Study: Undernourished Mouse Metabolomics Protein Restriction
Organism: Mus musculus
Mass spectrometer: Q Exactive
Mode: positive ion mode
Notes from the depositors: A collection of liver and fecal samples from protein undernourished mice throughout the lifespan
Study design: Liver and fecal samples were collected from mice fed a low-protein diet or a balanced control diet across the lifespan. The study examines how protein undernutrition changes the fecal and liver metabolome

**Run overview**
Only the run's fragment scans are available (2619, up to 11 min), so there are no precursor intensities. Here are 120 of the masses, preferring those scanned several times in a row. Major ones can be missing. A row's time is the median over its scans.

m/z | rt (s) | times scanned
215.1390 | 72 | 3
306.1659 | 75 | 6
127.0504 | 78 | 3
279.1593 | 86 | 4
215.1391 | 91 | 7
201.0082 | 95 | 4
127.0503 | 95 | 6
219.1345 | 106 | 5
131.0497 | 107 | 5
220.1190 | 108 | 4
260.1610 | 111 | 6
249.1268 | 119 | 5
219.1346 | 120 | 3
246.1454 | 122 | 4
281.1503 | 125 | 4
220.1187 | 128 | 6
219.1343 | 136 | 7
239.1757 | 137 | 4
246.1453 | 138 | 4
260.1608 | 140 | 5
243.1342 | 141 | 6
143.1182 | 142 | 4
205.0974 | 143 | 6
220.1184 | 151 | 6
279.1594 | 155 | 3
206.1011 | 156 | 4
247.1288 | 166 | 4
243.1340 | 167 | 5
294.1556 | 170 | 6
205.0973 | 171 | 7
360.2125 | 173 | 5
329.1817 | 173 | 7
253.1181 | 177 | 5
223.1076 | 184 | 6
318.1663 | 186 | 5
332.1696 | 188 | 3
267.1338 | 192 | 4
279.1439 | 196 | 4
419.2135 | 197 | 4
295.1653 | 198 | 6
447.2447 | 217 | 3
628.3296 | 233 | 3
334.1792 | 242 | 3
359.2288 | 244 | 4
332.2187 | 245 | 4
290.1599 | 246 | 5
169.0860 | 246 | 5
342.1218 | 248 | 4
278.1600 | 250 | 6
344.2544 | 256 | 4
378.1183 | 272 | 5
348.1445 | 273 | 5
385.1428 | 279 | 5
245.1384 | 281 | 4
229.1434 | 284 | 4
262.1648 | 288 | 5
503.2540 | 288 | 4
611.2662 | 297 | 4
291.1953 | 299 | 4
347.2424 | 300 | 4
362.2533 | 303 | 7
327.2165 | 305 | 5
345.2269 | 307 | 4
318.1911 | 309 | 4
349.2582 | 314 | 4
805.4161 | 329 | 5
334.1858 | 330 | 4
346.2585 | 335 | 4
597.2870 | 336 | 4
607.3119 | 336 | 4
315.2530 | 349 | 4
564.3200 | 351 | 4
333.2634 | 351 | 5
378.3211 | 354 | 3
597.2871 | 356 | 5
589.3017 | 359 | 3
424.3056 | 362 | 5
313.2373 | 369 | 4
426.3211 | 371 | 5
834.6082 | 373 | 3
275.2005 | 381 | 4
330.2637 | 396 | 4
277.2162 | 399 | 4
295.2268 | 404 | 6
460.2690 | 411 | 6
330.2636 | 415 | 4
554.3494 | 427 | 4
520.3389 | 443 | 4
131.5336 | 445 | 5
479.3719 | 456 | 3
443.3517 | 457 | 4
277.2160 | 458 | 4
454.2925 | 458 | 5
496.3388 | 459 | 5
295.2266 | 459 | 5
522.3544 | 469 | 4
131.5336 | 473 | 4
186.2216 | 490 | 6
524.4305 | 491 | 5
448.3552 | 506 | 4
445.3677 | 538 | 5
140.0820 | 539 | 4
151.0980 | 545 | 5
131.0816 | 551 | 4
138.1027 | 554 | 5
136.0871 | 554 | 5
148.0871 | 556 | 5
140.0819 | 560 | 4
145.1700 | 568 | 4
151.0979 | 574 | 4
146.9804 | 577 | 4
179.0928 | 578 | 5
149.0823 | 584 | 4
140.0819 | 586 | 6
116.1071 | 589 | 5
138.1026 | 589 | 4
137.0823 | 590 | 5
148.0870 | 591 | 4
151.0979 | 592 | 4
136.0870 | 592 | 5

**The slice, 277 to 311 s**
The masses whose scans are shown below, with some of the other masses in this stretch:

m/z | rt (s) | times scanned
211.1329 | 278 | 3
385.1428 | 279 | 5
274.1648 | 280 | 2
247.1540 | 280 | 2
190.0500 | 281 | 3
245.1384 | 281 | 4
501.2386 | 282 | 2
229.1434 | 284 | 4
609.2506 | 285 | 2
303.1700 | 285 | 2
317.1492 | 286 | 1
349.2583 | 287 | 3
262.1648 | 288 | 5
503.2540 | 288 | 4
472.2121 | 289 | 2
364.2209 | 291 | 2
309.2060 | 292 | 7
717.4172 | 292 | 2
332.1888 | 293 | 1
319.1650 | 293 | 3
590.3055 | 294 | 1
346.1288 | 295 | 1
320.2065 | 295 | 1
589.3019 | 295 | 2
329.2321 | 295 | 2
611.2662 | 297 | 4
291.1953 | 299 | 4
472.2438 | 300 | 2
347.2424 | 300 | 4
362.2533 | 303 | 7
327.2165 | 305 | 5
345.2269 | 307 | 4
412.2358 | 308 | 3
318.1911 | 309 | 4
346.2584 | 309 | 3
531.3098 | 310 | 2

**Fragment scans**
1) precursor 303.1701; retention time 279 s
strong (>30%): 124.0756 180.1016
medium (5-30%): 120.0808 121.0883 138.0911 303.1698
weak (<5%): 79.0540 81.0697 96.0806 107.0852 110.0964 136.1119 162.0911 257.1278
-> Ion formula C17H23N2O3+; adduct and structure open. (p = 0.99).
Assigned peaks: 303.1698 = C17H23N2O3+ precursor; 180.1016 = C10H14NO2+; 138.0911 = C8H12NO+; 124.0756 = C7H10NO+; 120.0808 = C8H10N+

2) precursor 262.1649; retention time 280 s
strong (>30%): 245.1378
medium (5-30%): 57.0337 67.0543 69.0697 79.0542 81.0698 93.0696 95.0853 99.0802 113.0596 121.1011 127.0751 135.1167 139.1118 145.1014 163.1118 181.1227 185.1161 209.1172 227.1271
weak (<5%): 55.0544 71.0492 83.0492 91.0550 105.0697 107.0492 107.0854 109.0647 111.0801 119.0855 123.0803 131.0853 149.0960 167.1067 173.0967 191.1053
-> Ion formula C12H24NO5+; adduct and structure open. (p = 1.00).
Assigned peaks: 245.1378 = C12H21O5+ (loss of NH3); 227.1271 = C12H19O4+ (loss of H2O + NH3); 209.1172 = C12H17O3+ (loss of 2 H2O + NH3); 185.1161 = C10H17O3+ (loss of C2H7NO2); 181.1227 = C11H17O2+; 173.0967 = C12H13O+; 163.1118 = C11H15O+; 149.0960 = C10H13O+; 145.1014 = C11H13+; 139.1118 = C9H15O+; 135.1167 = C10H15+; 131.0853 = C10H11+; 127.0751 = C7H11O2+; 121.1011 = C9H13+; 113.0596 = C6H9O2+; 109.0647 = C7H9O+; 107.0854 = C8H11+; 107.0492 = C7H7O+; 99.0802 = C6H11O+; 95.0853 = C7H11+; 93.0696 = C7H9+; 81.0698 = C6H9+; 79.0542 = C6H7+; 69.0697 = C5H9+; 67.0543 = C5H7+; 57.0337 = C3H5O+; 55.0544 = C4H7+

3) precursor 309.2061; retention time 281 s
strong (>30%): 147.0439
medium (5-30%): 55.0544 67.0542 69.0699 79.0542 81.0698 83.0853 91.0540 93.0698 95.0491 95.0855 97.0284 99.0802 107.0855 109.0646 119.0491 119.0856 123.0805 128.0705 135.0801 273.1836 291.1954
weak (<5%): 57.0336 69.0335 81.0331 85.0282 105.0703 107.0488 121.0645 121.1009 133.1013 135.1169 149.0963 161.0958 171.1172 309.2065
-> Ion formula C18H29O4+; adduct and structure open. (p = 0.91).
Assigned peaks: 309.2065 = C18H29O4+ precursor; 291.1954 = C18H27O3+ (loss of H2O); 273.1836 = C18H25O2+ (loss of 2 H2O); 161.0958 = C11H13O+; 149.0963 = C10H13O+; 147.0439 = C9H7O2+; 135.1169 = C10H15+; 135.0801 = C9H11O+; 123.0805 = C8H11O+; 121.1009 = C9H13+; 121.0645 = C8H9O+; 119.0856 = C9H11+; 119.0491 = C8H7O+; 109.0646 = C7H9O+; 107.0855 = C8H11+; 107.0488 = C7H7O+; 105.0703 = C8H9+; 99.0802 = C6H11O+; 97.0284 = C5H5O2+; 95.0855 = C7H11+; 95.0491 = C6H7O+; 93.0698 = C7H9+; 91.0540 = C7H7+; 83.0853 = C6H11+; 81.0698 = C6H9+; 81.0331 = C5H5O+; 79.0542 = C6H7+; 69.0699 = C5H9+; 69.0335 = C4H5O+; 67.0542 = C5H7+; 57.0336 = C3H5O+; 55.0544 = C4H7+

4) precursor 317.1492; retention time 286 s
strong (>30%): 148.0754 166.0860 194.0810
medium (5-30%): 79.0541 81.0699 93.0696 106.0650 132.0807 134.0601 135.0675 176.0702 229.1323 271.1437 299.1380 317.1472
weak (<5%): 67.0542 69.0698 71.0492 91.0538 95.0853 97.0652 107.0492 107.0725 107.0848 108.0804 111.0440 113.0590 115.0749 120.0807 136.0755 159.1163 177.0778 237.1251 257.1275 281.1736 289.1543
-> Ion formula C17H21N2O4+; adduct and structure open. (p = 0.99).
Assigned peaks: 317.1472 = C17H21N2O4+ precursor; 299.1380 = C17H19N2O3+ (loss of H2O); 271.1437 = C16H19N2O2+ (loss of CH2O2); 229.1323 = C14H17N2O+ (loss of C3H4O3); 194.0810 = C10H12NO3+; 176.0702 = C10H10NO2+; 166.0860 = C9H12NO2+; 148.0754 = C9H10NO+; 134.0601 = C8H8NO+; 132.0807 = C9H10N+; 106.0650 = C7H8N+; 93.0696 = C7H9+; 81.0699 = C6H9+; 79.0541 = C6H7+; 69.0698 = C5H9+

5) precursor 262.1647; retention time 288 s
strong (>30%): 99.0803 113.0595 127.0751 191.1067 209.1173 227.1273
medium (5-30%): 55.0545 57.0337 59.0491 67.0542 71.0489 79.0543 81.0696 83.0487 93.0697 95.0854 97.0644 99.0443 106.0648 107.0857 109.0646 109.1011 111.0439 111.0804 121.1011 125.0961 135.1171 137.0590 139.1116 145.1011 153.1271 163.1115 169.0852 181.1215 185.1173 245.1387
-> [M+NH4]+ of C12H20O5; probably 4-Oxododecanedioic acid, O=C(O)CCCCCCCC(=O)CCC(=O)O or a near isomer. (p = 0.76).
Structure candidates for C12H20O5 [M+NH4]+, most likely first: 4-Oxododecanedioic acid, O=C(O)CCCCCCCC(=O)CCC(=O)O (26%); 6-Oxododecanedioic acid, O=C(O)CCCCCC(=O)CCCCC(=O)O (7%); not listed (67%)
Assigned peaks: 245.1387 = C12H21O5+ (loss of NH3); 227.1273 = C12H19O4+ (loss of H2O + NH3); 209.1173 = C12H17O3+ (loss of 2 H2O + NH3); 191.1067 = C12H15O2+; 185.1173 = C10H17O3+ (loss of C2H7NO2); 181.1215 = C11H17O2+; 169.0852 = C9H13O3+; 163.1115 = C11H15O+; 153.1271 = C10H17O+; 145.1011 = C11H13+; 139.1116 = C9H15O+; 137.0590 = C8H9O2+; 135.1171 = C10H15+; 127.0751 = C7H11O2+; 125.0961 = C8H13O+; 121.1011 = C9H13+; 113.0595 = C6H9O2+; 111.0804 = C7H11O+; 111.0439 = C6H7O2+; 109.1011 = C8H13+; 109.0646 = C7H9O+; 107.0857 = C8H11+; 99.0803 = C6H11O+; 99.0443 = C5H7O2+; 97.0644 = C6H9O+; 95.0854 = C7H11+; 93.0697 = C7H9+; 83.0487 = C5H7O+; 81.0696 = C6H9+; 79.0543 = C6H7+; 71.0489 = C4H7O+; 67.0542 = C5H7+; 59.0491 = C3H7O+; 57.0337 = C3H5O+; 55.0545 = C4H7+

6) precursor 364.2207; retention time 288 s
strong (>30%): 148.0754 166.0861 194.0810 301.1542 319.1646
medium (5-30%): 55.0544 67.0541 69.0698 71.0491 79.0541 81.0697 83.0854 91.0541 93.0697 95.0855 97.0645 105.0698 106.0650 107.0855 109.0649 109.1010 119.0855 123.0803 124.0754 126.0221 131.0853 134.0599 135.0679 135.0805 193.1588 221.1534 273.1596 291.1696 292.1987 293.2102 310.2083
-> By mass alone: 135.0805 C9H11O+, 131.0853 C10H11+, 124.0754 C7H10NO+, 123.0803 C8H11O+, 119.0855 C9H11+, 109.1010 C8H13+, 109.0649 C7H9O+, 107.0855 C8H11+, 106.0650 C7H8N+, 105.0698 C8H9+, 97.0645 C6H9O+, 95.0855 C7H11+, 93.0697 C7H9+, 91.0541 C7H7+, 83.0854 C6H11+, 81.0697 C6H9+, 79.0541 C6H7+, 71.0491 C4H7O+, 69.0698 C5H9+, 67.0541 C5H7+, 55.0544 C4H7+. Formula: undetermined. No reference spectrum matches.

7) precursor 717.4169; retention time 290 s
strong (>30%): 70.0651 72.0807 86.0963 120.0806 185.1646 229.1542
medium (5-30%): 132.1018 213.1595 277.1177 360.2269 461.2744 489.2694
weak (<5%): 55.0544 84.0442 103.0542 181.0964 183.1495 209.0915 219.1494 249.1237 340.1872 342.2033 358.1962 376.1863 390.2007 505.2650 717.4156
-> C36H57N6O9+; most likely C36H56N6O9 as [M+H]+. No structure assigned. (p = 0.99). Class: Polypeptides.
Assigned peaks: 717.4156 = C36H57N6O9+ precursor; 489.2694 = C25H37N4O6+; 360.2269 = C20H30N3O3+; 277.1177 = C14H17N2O4+; 249.1237 = C13H17N2O3+; 229.1542 = C11H21N2O3+; 213.1595 = C11H21N2O2+; 185.1646 = C10H21N2O+; 181.0964 = C9H13N2O2+; 132.1018 = C6H14NO2+; 120.0806 = C8H10N+; 86.0963 = C5H12N+; 72.0807 = C4H10N+; 70.0651 = C4H8N+

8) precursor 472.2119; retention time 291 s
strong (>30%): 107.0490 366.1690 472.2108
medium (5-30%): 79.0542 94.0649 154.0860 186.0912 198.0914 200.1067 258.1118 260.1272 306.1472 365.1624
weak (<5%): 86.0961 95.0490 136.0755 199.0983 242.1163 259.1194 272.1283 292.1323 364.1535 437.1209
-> Ranked ion formulas (unconfirmed): C29H30NO5+, score 0.82. If C29H30NO5+: peaks explained: 366.1690 C22H24NO4+, 260.1272 C15H18NO3+, 258.1118 C15H16NO3+, 200.1067 C13H14NO+, 198.0914 C13H12NO+, 186.0912 C12H12NO+, 154.0860 C8H12NO2+, 136.0755 C8H10NO+, 107.0490 C7H7O+, 94.0649 C6H8N+, 79.0542 C6H7+. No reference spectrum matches.

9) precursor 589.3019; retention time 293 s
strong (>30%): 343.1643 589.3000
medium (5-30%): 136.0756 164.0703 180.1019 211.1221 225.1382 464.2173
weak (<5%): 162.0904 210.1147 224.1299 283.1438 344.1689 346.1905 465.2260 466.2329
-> Tentatively C=CC1=C(C)C(CC2=NC(=Cc3[nH]c(CC4NC(=O)C(C)=C4CC)c(C)c3CCC(=O)O)C(CCC(=O)O)=C2C)NC1=O (C33H40N4O6, [M+H]+). (p = 0.64). Class: Tetrapyrroles and derivatives.
Structure candidates for C33H40N4O6 [M+H]+, most likely first: C=CC1=C(C)C(CC2=NC(=Cc3[nH]c(CC4NC(=O)C(C)=C4CC)c(C)c3CCC(=O)O)C(CCC(=O)O)=C2C)NC1=O (64%); not listed (36%)
Assigned peaks: 589.3000 = C33H41N4O6+ precursor; 464.2173 = C26H30N3O5+; 343.1643 = C19H23N2O4+; 225.1382 = C15H17N2+; 211.1221 = C14H15N2+; 180.1019 = C10H14NO2+; 164.0703 = C9H10NO2+; 136.0756 = C8H10NO+

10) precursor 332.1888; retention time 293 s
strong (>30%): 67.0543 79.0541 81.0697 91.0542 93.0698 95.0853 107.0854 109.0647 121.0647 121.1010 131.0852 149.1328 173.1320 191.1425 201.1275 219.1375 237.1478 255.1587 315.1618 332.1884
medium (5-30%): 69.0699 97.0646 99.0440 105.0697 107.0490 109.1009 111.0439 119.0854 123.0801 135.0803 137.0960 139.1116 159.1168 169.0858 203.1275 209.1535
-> Ion formula C16H30NO4S+; adduct and structure open. (p = 0.90).
Assigned peaks: 332.1884 = C16H30NO4S+ precursor; 315.1618 = C16H27O4S+ (loss of NH3); 255.1587 = C14H23O4+ (loss of C2H7NS); 237.1478 = C14H21O3+; 219.1375 = C14H19O2+; 209.1535 = C13H21O2+; 203.1275 = C10H19O4+; 201.1275 = C14H17O+; 191.1425 = C13H19O+; 173.1320 = C13H17+; 169.0858 = C9H13O3+; 159.1168 = C12H15+; 149.1328 = C11H17+; 139.1116 = C9H15O+; 137.0960 = C9H13O+; 135.0803 = C9H11O+; 131.0852 = C10H11+; 123.0801 = C8H11O+; 121.1010 = C9H13+; 121.0647 = C8H9O+; 119.0854 = C9H11+; 111.0439 = C6H7O2+; 109.1009 = C8H13+; 109.0647 = C7H9O+; 107.0854 = C8H11+; 107.0490 = C7H7O+; 105.0697 = C8H9+; 99.0440 = C5H7O2+; 97.0646 = C6H9O+; 95.0853 = C7H11+; 93.0698 = C7H9+; 91.0542 = C7H7+; 81.0697 = C6H9+; 79.0541 = C6H7+; 69.0699 = C5H9+; 67.0543 = C5H7+

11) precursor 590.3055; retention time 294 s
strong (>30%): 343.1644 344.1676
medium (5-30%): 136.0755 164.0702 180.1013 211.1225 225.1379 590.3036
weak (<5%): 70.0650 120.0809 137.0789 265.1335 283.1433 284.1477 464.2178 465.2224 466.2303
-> Tentatively C=CC1=C(C)C(CC2=NC(=Cc3[nH]c(CC4NC(=O)C(C)=C4CC)c(C)c3CCC(=O)O)C(CCC(=O)O)=C2C)NC1=O (C33H40N4O6, [M+H]+). (p = 0.57) Class: Tetrapyrroles and derivatives. What was isolated is the M+1 isotope of that ion.

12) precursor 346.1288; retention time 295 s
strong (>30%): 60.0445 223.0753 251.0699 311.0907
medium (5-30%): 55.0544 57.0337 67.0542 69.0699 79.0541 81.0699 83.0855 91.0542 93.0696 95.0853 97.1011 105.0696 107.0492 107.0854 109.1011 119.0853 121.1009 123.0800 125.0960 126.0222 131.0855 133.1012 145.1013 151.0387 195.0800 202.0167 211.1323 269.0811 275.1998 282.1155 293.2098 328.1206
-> Ion C18H20NO6+; neutral C18H19NO6, RDBE 10; structure open.
Assigned peaks: 311.0907 = C18H15O5+ (loss of H2O + NH3); 269.0811 = C16H13O4+ (loss of C2H7NO2); 251.0699 = C16H11O3+; 223.0753 = C15H11O2+; 195.0800 = C14H11O+; 151.0387 = C8H7O3+; 145.1013 = C11H13+; 133.1012 = C10H13+; 131.0855 = C10H11+; 125.0960 = C8H13O+; 123.0800 = C8H11O+; 121.1009 = C9H13+; 119.0853 = C9H11+; 109.1011 = C8H13+; 107.0854 = C8H11+; 107.0492 = C7H7O+; 105.0696 = C8H9+; 97.1011 = C7H13+; 95.0853 = C7H11+; 93.0696 = C7H9+; 91.0542 = C7H7+; 83.0855 = C6H11+; 81.0699 = C6H9+; 79.0541 = C6H7+; 69.0699 = C5H9+; 67.0542 = C5H7+; 60.0445 = C2H6NO+; 57.0337 = C3H5O+; 55.0544 = C4H7+

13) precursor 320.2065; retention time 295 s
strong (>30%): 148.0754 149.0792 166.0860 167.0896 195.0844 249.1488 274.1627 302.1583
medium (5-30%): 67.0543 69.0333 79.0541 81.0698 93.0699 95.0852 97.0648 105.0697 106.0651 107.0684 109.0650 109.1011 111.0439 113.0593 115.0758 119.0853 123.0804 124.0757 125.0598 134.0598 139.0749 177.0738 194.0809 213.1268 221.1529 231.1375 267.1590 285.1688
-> Tentative composition C15H30NO6+. This ion alone may not settle the call. (p = 0.62).
Assigned peaks: 285.1688 = C15H25O5+ (loss of H2O + NH3); 267.1590 = C15H23O4+ (loss of 2 H2O + NH3); 249.1488 = C15H21O3+; 231.1375 = C15H19O2+; 221.1529 = C14H21O2+; 166.0860 = C9H12NO2+; 148.0754 = C9H10NO+; 139.0749 = C8H11O2+; 134.0598 = C8H8NO+; 125.0598 = C7H9O2+; 124.0757 = C7H10NO+; 123.0804 = C8H11O+; 119.0853 = C9H11+; 115.0758 = C6H11O2+; 113.0593 = C6H9O2+; 111.0439 = C6H7O2+; 109.1011 = C8H13+; 109.0650 = C7H9O+; 106.0651 = C7H8N+; 105.0697 = C8H9+; 97.0648 = C6H9O+; 95.0852 = C7H11+; 93.0699 = C7H9+; 81.0698 = C6H9+; 79.0541 = C6H7+; 69.0333 = C4H5O+; 67.0543 = C5H7+

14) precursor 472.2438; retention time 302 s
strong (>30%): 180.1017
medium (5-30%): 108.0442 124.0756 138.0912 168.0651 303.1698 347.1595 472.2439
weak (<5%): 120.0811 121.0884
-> Tentative composition C25H34N3O6+. This scan alone may not settle the call. (p = 0.82).
Assigned peaks: 472.2439 = C25H34N3O6+ precursor; 347.1595 = C18H23N2O5+; 303.1698 = C17H23N2O3+; 180.1017 = C10H14NO2+; 168.0651 = C8H10NO3+; 138.0912 = C8H12NO+; 124.0756 = C7H10NO+; 108.0442 = C6H6NO+

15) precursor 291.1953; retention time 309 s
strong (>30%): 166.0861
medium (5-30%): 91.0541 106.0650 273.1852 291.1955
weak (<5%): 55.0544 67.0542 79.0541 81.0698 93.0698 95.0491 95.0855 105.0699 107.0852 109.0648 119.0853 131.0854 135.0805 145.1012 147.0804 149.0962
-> Ion formula C18H27O3+; adduct and structure open. May be an in-source fragment. Much of the strong signal is not assigned to this ion.

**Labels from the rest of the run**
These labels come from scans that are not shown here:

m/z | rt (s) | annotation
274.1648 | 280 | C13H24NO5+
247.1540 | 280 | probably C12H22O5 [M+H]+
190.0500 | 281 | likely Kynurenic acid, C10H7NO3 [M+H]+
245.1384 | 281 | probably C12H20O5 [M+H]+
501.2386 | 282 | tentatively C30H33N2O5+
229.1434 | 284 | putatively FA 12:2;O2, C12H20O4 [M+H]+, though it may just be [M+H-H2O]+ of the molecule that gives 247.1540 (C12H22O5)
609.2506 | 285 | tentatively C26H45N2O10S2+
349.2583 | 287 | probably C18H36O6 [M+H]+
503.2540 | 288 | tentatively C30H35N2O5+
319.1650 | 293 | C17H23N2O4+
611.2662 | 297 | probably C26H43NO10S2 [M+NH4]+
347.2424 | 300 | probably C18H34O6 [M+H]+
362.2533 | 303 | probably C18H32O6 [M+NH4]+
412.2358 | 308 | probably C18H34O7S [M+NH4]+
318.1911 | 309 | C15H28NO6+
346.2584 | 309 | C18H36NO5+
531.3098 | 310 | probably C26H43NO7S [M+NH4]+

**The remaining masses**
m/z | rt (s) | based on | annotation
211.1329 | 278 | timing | probably [M+H-2H2O]+ of the molecule that gives 247.1540 (C12H22O5)
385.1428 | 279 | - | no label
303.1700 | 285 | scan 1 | C17H23N2O3+
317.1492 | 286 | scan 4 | C17H21N2O4+
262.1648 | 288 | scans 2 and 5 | likely 4-Oxododecanedioic acid or an isomer, C12H20O5 [M+NH4]+
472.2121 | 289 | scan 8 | no label
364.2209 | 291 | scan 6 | no label
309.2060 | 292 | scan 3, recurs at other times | C18H29O4+ (perhaps background, or a peak's tail)
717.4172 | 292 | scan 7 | probably C36H56N6O9 [M+H]+
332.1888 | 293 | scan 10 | C16H30NO4S+
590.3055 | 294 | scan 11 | perhaps an isotope peak of C33H41N4O6+
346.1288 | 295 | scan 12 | C18H20NO6+
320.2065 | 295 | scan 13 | tentatively C15H30NO6+
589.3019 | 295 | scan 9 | tentatively C=CC1=C(C)C(CC2=NC(=Cc3[nH]c(CC4NC(=O)C(C)=C4CC)c(C)c3CCC(=O)O)C(CCC(=O)O)=C2C)NC1=O, C33H40N4O6 [M+H]+
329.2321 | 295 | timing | probably [M+H-H2O]+ of the molecule that gives 347.2424 (C18H34O6)
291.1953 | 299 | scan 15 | probably C18H27O3+ (the spectrum may be mixed)
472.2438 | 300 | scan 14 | tentatively C25H34N3O6+
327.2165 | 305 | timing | probably [M+H-H2O]+ of the molecule that gives 362.2533 (C18H32O6)
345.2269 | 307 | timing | probably [M+H]+ of the molecule that gives 362.2533 (C18H32O6)

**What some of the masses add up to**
- At 280 s, 2 masses probably come from one molecule, C12H22O5: 247.1540 [M+H]+ and 211.1329 [M+H-2H2O]+.
- At 300 s, 2 masses probably come from one molecule, C18H34O6: 347.2424 [M+H]+ and 329.2321 [M+H-H2O]+.
- At 303 s, 3 masses probably come from one molecule, C18H32O6: 362.2533 [M+NH4]+, 345.2269 [M+H]+ and 327.2165 [M+H-H2O]+.